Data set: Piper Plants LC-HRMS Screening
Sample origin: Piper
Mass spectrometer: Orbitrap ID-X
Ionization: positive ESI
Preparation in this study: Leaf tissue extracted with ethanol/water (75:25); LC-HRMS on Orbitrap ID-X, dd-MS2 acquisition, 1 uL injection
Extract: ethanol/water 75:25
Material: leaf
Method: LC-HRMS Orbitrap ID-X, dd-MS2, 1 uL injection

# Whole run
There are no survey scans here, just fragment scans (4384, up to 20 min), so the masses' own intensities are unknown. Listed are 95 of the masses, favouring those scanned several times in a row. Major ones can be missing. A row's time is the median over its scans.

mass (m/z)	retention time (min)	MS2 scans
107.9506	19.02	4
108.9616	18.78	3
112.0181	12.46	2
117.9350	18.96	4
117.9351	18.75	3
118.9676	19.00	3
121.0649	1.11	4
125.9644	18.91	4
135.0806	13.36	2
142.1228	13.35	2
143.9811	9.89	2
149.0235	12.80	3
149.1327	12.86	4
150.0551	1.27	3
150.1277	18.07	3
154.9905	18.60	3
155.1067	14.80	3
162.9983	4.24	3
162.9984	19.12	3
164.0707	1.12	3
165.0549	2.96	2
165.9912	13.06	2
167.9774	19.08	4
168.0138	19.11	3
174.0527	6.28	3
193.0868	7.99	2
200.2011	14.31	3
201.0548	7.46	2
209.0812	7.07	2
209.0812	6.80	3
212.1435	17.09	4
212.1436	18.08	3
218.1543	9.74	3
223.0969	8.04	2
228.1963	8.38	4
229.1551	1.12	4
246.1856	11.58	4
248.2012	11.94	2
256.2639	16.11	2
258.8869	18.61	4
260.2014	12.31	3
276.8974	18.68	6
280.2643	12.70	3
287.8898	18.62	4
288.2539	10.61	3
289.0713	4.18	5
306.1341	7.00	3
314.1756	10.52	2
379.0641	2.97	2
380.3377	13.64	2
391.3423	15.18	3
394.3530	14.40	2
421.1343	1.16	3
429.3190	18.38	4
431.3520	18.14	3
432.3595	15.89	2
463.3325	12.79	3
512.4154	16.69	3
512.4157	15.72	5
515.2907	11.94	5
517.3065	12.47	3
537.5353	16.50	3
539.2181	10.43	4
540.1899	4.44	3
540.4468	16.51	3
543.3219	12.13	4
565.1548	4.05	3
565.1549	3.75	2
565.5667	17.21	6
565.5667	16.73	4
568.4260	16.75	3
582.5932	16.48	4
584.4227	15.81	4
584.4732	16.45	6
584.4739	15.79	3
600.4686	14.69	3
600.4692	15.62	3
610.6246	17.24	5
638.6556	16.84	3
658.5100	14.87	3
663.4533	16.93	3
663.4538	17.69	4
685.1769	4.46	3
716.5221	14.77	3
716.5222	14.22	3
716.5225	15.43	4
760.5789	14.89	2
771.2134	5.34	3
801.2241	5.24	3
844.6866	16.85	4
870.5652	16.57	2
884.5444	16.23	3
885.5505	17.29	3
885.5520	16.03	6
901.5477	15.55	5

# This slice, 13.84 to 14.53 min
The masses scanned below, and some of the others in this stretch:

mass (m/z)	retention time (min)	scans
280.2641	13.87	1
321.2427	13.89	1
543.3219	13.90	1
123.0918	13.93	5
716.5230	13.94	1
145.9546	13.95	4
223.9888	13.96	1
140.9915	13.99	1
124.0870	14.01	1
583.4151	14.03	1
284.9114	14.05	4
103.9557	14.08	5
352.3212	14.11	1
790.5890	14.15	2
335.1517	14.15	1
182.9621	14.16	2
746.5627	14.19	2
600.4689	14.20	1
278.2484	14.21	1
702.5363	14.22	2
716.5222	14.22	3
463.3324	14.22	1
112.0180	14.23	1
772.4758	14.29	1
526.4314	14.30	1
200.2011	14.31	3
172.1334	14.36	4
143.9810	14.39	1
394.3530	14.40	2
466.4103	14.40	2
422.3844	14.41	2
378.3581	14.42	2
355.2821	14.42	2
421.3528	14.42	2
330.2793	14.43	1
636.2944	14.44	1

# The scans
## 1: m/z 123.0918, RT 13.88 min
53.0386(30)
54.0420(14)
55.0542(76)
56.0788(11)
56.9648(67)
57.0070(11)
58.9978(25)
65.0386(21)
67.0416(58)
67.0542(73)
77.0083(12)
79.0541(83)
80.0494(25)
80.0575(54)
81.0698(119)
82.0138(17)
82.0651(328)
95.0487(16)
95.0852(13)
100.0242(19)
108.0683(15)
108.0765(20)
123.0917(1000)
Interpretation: Low-mass fragments fit 82.0651 C5H8N+, 81.0698 C6H9+, 80.0494 C5H6N+, 79.0541 C6H7+, 67.0542 C5H7+, 65.0386 C5H5+, 55.0542 C4H7+, 53.0386 C4H5+. Tentative formulas, best first: C7H11N2+, score 0.36. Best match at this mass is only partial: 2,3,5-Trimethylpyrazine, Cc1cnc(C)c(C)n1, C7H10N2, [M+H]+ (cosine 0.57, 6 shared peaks).

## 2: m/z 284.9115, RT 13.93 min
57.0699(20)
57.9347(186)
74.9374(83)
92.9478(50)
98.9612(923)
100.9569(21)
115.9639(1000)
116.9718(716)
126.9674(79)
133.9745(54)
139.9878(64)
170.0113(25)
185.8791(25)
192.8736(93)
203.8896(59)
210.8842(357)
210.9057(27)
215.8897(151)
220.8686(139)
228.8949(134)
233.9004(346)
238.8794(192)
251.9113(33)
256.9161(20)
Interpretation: Reads as inorganic or metal-containing ion.

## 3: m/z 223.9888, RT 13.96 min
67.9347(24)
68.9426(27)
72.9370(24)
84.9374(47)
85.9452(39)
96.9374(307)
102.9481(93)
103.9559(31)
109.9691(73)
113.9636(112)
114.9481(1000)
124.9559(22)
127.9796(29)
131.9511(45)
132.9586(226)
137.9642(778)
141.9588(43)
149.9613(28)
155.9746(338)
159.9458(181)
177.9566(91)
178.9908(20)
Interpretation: Reads as inorganic or metal-containing ion.

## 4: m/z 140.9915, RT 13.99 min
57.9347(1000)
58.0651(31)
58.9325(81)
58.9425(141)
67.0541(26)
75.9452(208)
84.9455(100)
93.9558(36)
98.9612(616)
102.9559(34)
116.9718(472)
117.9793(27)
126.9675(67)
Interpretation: Reads as inorganic or metal-containing ion.

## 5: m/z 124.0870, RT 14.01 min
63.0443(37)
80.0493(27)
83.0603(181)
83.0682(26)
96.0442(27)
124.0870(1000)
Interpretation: The ion is C6H10N3+.
Annotated peaks:
  80.0493 C5H6N+ (loss of CH4N2)
  83.0603 C4H7N2+ (loss of C2H3N)
  124.0870 C6H10N3+ (precursor)

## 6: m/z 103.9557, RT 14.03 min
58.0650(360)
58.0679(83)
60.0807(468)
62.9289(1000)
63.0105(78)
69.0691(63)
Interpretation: Unassigned.

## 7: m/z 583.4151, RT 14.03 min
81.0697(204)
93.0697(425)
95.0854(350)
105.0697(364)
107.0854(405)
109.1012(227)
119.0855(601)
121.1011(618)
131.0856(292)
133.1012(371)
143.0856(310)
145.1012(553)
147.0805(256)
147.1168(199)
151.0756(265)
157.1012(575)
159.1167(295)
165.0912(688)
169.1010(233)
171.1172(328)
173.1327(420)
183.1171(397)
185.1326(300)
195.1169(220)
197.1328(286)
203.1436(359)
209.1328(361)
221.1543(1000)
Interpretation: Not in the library, but it fragments like Antheraxanthin (CC(C=CC=C(C)C=CC1=C(C)CC(O)CC1(C)C)=CC=CC=C(C)C=CC=C(C)C=CC12OC1(C)CC(O)CC2(C)C) offset by -2.0157 = -H2. That gives C40H54O3 ([M+H]+). Most simply two fewer hydrogens (one more ring or double bond), position undetermined. Treat the relationship as a lead only.
Annotated peaks:
  93.0697 C7H9+
  95.0854 C7H11+
  105.0697 C8H9+
  107.0854 C8H11+
  109.1012 C8H13+
  119.0855 C9H11+
  121.1011 C9H13+
  131.0856 C10H11+
  133.1012 C10H13+
  143.0856 C11H11+
  145.1012 C11H13+
  147.1168 C11H15+
  157.1012 C12H13+
  159.1167 C12H15+
  165.0912 C10H13O2+
  169.1010 C13H13+
  171.1172 C13H15+
  173.1327 C13H17+
  183.1171 C14H15+
  185.1326 C14H17+
  195.1169 C15H15+
  197.1328 C15H17+
  203.1436 C14H19O+
  209.1328 C16H17+
  221.1543 C14H21O2+

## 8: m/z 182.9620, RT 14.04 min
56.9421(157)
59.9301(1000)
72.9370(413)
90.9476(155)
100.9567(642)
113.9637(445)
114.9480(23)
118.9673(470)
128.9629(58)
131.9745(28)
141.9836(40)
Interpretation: Reads as inorganic or metal-containing ion.

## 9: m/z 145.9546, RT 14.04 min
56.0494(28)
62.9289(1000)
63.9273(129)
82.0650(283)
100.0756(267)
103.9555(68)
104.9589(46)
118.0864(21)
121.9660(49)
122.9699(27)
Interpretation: Not annotated.

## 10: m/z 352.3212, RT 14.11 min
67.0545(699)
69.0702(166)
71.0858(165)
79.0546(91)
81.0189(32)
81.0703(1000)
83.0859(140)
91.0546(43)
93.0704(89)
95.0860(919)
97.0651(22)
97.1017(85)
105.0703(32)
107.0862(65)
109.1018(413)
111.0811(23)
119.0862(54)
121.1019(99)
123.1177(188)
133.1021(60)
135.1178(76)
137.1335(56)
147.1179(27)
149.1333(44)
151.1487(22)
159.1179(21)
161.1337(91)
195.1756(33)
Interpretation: Ion C22H42NO2+, likely [M+NH4]+ of C22H38O2; structure open. Class: Fatty Acyls.
Annotated peaks:
  67.0545 C5H7+
  69.0702 C5H9+
  71.0858 C5H11+
  79.0546 C6H7+
  81.0703 C6H9+
  83.0859 C6H11+
  91.0546 C7H7+
  93.0704 C7H9+
  95.0860 C7H11+
  97.1017 C7H13+
  107.0862 C8H11+
  109.1018 C8H13+
  119.0862 C9H11+
  121.1019 C9H13+
  123.1177 C9H15+
  149.1333 C11H17+

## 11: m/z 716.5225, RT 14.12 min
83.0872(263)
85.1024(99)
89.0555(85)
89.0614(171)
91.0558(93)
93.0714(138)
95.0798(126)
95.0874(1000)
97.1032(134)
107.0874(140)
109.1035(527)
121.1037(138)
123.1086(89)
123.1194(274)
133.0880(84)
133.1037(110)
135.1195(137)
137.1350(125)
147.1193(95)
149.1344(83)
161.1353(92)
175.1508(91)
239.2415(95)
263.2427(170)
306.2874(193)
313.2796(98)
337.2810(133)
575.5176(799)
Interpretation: The ion is C39H75NO8P+. Some main peaks are unassigned, so the spectrum may be mixed.

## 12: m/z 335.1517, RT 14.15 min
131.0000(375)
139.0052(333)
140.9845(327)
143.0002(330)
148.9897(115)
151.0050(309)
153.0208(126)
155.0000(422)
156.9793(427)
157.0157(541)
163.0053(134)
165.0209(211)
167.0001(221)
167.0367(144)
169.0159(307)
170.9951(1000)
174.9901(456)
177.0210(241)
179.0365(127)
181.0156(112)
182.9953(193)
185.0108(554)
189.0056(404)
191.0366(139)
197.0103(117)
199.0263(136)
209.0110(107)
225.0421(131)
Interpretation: Probably not a sample metabolite as such: nickel adduct ion, NiC16H27N3O+. A better scan would help confirm this.

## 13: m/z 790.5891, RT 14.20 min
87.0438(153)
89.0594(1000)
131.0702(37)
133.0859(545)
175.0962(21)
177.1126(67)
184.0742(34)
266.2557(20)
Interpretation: Best ion formula, uncertain: C39H84NO14+.
Annotated peaks:
  87.0438 C4H7O2+
  89.0594 C4H9O2+
  133.0859 C6H13O3+
  177.1126 C8H17O4+
Chance of each structure for C39H80O14 [M+NH4]+:
  CCCCCCCCCCCCCOCCOCCOCCOCCOCCOCCOCCOCCOCCOCCOCCOCCOCCO 0.47
  other 0.53

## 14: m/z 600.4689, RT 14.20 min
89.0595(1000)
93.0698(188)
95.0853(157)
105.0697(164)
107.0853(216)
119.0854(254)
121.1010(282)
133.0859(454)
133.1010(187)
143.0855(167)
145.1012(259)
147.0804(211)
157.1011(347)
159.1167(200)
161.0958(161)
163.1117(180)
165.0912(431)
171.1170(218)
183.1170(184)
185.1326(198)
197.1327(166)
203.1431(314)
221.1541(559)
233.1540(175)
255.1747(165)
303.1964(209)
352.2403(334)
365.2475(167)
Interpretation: Tentatively Polidocanol, CCCCCCCCCCCCOCCOCCOCCOCCOCCOCCOCCOCCOCCO or a related isomer (C30H62O10, [M+NH4]+).
Annotated peaks:
  89.0595 C4H9O2+
  93.0698 C7H9+
  95.0853 C7H11+
  105.0697 C8H9+
  107.0853 C8H11+
  119.0854 C9H11+
  121.1010 C9H13+
  133.0859 C6H13O3+
  133.1010 C10H13+
  143.0855 C11H11+
  145.1012 C11H13+
  147.0804 C10H11O+
  157.1011 C12H13+
  159.1167 C12H15+
  161.0958 C11H13O+
  163.1117 C11H15O+
  165.0912 C10H13O2+
  171.1170 C13H15+
  183.1170 C14H15+
  185.1326 C14H17+
  197.1327 C15H17+
  203.1431 C14H19O+
  221.1541 C14H21O2+
  233.1540 C15H21O2+
  255.1747 C18H23O+
  303.1964 C19H27O3+

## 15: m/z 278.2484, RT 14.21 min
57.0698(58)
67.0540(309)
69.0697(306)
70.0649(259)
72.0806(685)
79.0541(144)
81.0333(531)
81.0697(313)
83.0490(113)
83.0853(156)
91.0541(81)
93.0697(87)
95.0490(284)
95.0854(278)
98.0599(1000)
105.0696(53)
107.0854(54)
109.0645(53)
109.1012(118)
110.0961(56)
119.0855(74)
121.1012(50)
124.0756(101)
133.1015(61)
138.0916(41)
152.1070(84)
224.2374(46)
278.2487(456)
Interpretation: A weak lead: FA 14:2 amide of pyrrolidine, C18H31NO, [M+H]+.
Annotated peaks:
  57.0698 C4H9+
  67.0540 C5H7+
  69.0697 C5H9+
  70.0649 C4H8N+
  72.0806 C4H10N+
  79.0541 C6H7+
  81.0333 C5H5O+
  81.0697 C6H9+
  83.0490 C5H7O+
  83.0853 C6H11+
  91.0541 C7H7+
  93.0697 C7H9+
  95.0490 C6H7O+
  95.0854 C7H11+
  98.0599 C5H8NO+
  105.0696 C8H9+
  107.0854 C8H11+
  109.0645 C7H9O+
  109.1012 C8H13+
  110.0961 C7H12N+
  119.0855 C9H11+
  121.1012 C9H13+
  124.0756 C7H10NO+
  133.1015 C10H13+
  138.0916 C8H12NO+
  152.1070 C9H14NO+
  224.2374 C15H30N+ (loss of C3H2O)
  278.2487 C18H32NO+ (precursor)

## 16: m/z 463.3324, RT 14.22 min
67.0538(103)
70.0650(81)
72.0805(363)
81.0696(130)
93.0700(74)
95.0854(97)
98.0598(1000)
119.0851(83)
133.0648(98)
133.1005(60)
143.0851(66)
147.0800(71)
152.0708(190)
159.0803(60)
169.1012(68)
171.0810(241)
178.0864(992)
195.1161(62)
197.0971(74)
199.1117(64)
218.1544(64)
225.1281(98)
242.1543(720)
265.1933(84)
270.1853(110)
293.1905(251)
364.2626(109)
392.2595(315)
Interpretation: Tentative formulas, best first: C30H43N2O2+, score 0.72. If C30H43N2O2+: peaks explained: 392.2595 C26H34NO2+, 364.2626 C25H34NO+, 293.1905 C21H25O+, 270.1853 C18H24NO+, 242.1543 C16H20NO+, 225.1281 C16H17O+, 218.1544 C14H20NO+, 199.1117 C14H15O+, 195.1161 C15H15+, 178.0864 C10H12NO2+, 171.0810 C12H11O+, 169.1012 C13H13+, 159.0803 C11H11O+, 152.0708 C8H10NO2+, 147.0800 C10H11O+, 143.0851 C11H11+, 133.1005 C10H13+, 133.0648 C9H9O+, 119.0851 C9H11+, 98.0598 C5H8NO+, 95.0854 C7H11+, 93.0700 C7H9+, 81.0696 C6H9+, 72.0805 C4H10N+, 70.0650 C4H8N+, 67.0538 C5H7+.

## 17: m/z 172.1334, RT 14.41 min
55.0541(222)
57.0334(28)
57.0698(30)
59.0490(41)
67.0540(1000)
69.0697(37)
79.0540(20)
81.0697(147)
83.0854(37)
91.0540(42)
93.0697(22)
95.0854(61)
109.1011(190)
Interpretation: The ion is C9H18NO2+.
Annotated peaks:
  55.0541 C4H7+
  59.0490 C3H7O+
  67.0540 C5H7+
  81.0697 C6H9+ (loss of C3H9NO2)
  91.0540 C7H7+
  95.0854 C7H11+ (loss of C2H7NO2)
  109.1011 C8H13+ (loss of CH5NO2)

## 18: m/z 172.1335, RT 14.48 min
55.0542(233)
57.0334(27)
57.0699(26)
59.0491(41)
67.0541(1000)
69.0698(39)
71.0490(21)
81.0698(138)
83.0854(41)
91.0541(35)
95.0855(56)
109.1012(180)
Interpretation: The ion is C9H18NO2+.
Annotated peaks:
  55.0542 C4H7+
  59.0491 C3H7O+
  67.0541 C5H7+
  81.0698 C6H9+ (loss of C3H9NO2)
  83.0854 C6H11+ (loss of C3H7NO2)
  95.0855 C7H11+ (loss of C2H7NO2)
  109.1012 C8H13+ (loss of CH5NO2)

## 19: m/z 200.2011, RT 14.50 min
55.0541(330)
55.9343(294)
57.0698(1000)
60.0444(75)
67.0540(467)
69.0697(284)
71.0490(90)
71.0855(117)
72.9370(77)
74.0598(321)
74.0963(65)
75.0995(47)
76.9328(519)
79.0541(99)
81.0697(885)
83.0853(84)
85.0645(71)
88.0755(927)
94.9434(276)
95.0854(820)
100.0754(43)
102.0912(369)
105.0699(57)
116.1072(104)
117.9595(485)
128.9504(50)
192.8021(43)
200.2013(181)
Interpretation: Ion C12H26NO+, likely [M+H]+ of C12H25NO; structure open.
Annotated peaks:
  55.0541 C4H7+
  57.0698 C4H9+
  60.0444 C2H6NO+
  67.0540 C5H7+
  69.0697 C5H9+
  71.0490 C4H7O+
  71.0855 C5H11+
  74.0598 C3H8NO+
  74.0963 C4H12N+
  79.0541 C6H7+
  81.0697 C6H9+
  83.0853 C6H11+
  85.0645 C5H9O+
  88.0755 C4H10NO+
  95.0854 C7H11+
  100.0754 C5H10NO+
  102.0912 C5H12NO+ (loss of C7H14)
  116.1072 C6H14NO+ (loss of C6H12)
  200.2013 C12H26NO+ (precursor)
Chance of each structure for C12H25NO [M+H]+:
  Dodecanamide, CCCCCCCCCCCC(N)=O 0.21
  other 0.79

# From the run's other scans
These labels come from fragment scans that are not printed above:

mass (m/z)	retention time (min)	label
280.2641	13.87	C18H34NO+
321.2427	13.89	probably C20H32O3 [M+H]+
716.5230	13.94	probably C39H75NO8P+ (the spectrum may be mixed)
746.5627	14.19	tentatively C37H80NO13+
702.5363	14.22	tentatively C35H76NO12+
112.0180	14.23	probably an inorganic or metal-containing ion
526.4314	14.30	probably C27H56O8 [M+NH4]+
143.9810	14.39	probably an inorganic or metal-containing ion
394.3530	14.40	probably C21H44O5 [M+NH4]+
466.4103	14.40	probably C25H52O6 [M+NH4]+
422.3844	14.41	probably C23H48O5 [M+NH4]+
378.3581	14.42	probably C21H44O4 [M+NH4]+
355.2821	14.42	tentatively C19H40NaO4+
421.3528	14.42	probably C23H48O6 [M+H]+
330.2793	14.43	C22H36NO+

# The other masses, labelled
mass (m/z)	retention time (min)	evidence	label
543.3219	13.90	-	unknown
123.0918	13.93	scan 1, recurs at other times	unknown (perhaps background, or a peak's tail)
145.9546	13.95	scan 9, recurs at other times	unknown (perhaps background, or a peak's tail)
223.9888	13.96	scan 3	probably an inorganic or metal-containing ion
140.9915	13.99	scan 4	probably an inorganic or metal-containing ion
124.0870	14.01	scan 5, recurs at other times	C6H10N3+ (perhaps background, or a peak's tail)
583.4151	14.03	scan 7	probably C40H54O3 [M+H]+
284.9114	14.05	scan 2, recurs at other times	probably an inorganic or metal-containing ion (perhaps background, or a peak's tail)
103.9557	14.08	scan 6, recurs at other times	unknown (perhaps background, or a peak's tail)
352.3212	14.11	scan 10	probably C22H38O2 [M+NH4]+
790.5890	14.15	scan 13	tentatively C39H84NO14+
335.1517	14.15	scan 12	probably a nickel adduct ion
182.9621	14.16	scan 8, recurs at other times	probably an inorganic or metal-containing ion (perhaps background, or a peak's tail)
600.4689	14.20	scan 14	tentatively Polidocanol or an isomer, C30H62O10 [M+NH4]+, usually a lab contaminant
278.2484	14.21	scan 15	tentatively FA 14:2 amide of pyrrolidine, C18H31NO [M+H]+
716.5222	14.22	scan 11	probably C39H75NO8P+ (the spectrum may be mixed)
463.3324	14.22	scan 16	unknown
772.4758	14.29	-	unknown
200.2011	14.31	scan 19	probably C12H25NO [M+H]+
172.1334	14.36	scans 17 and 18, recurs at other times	C9H18NO2+ (perhaps background, or a peak's tail)
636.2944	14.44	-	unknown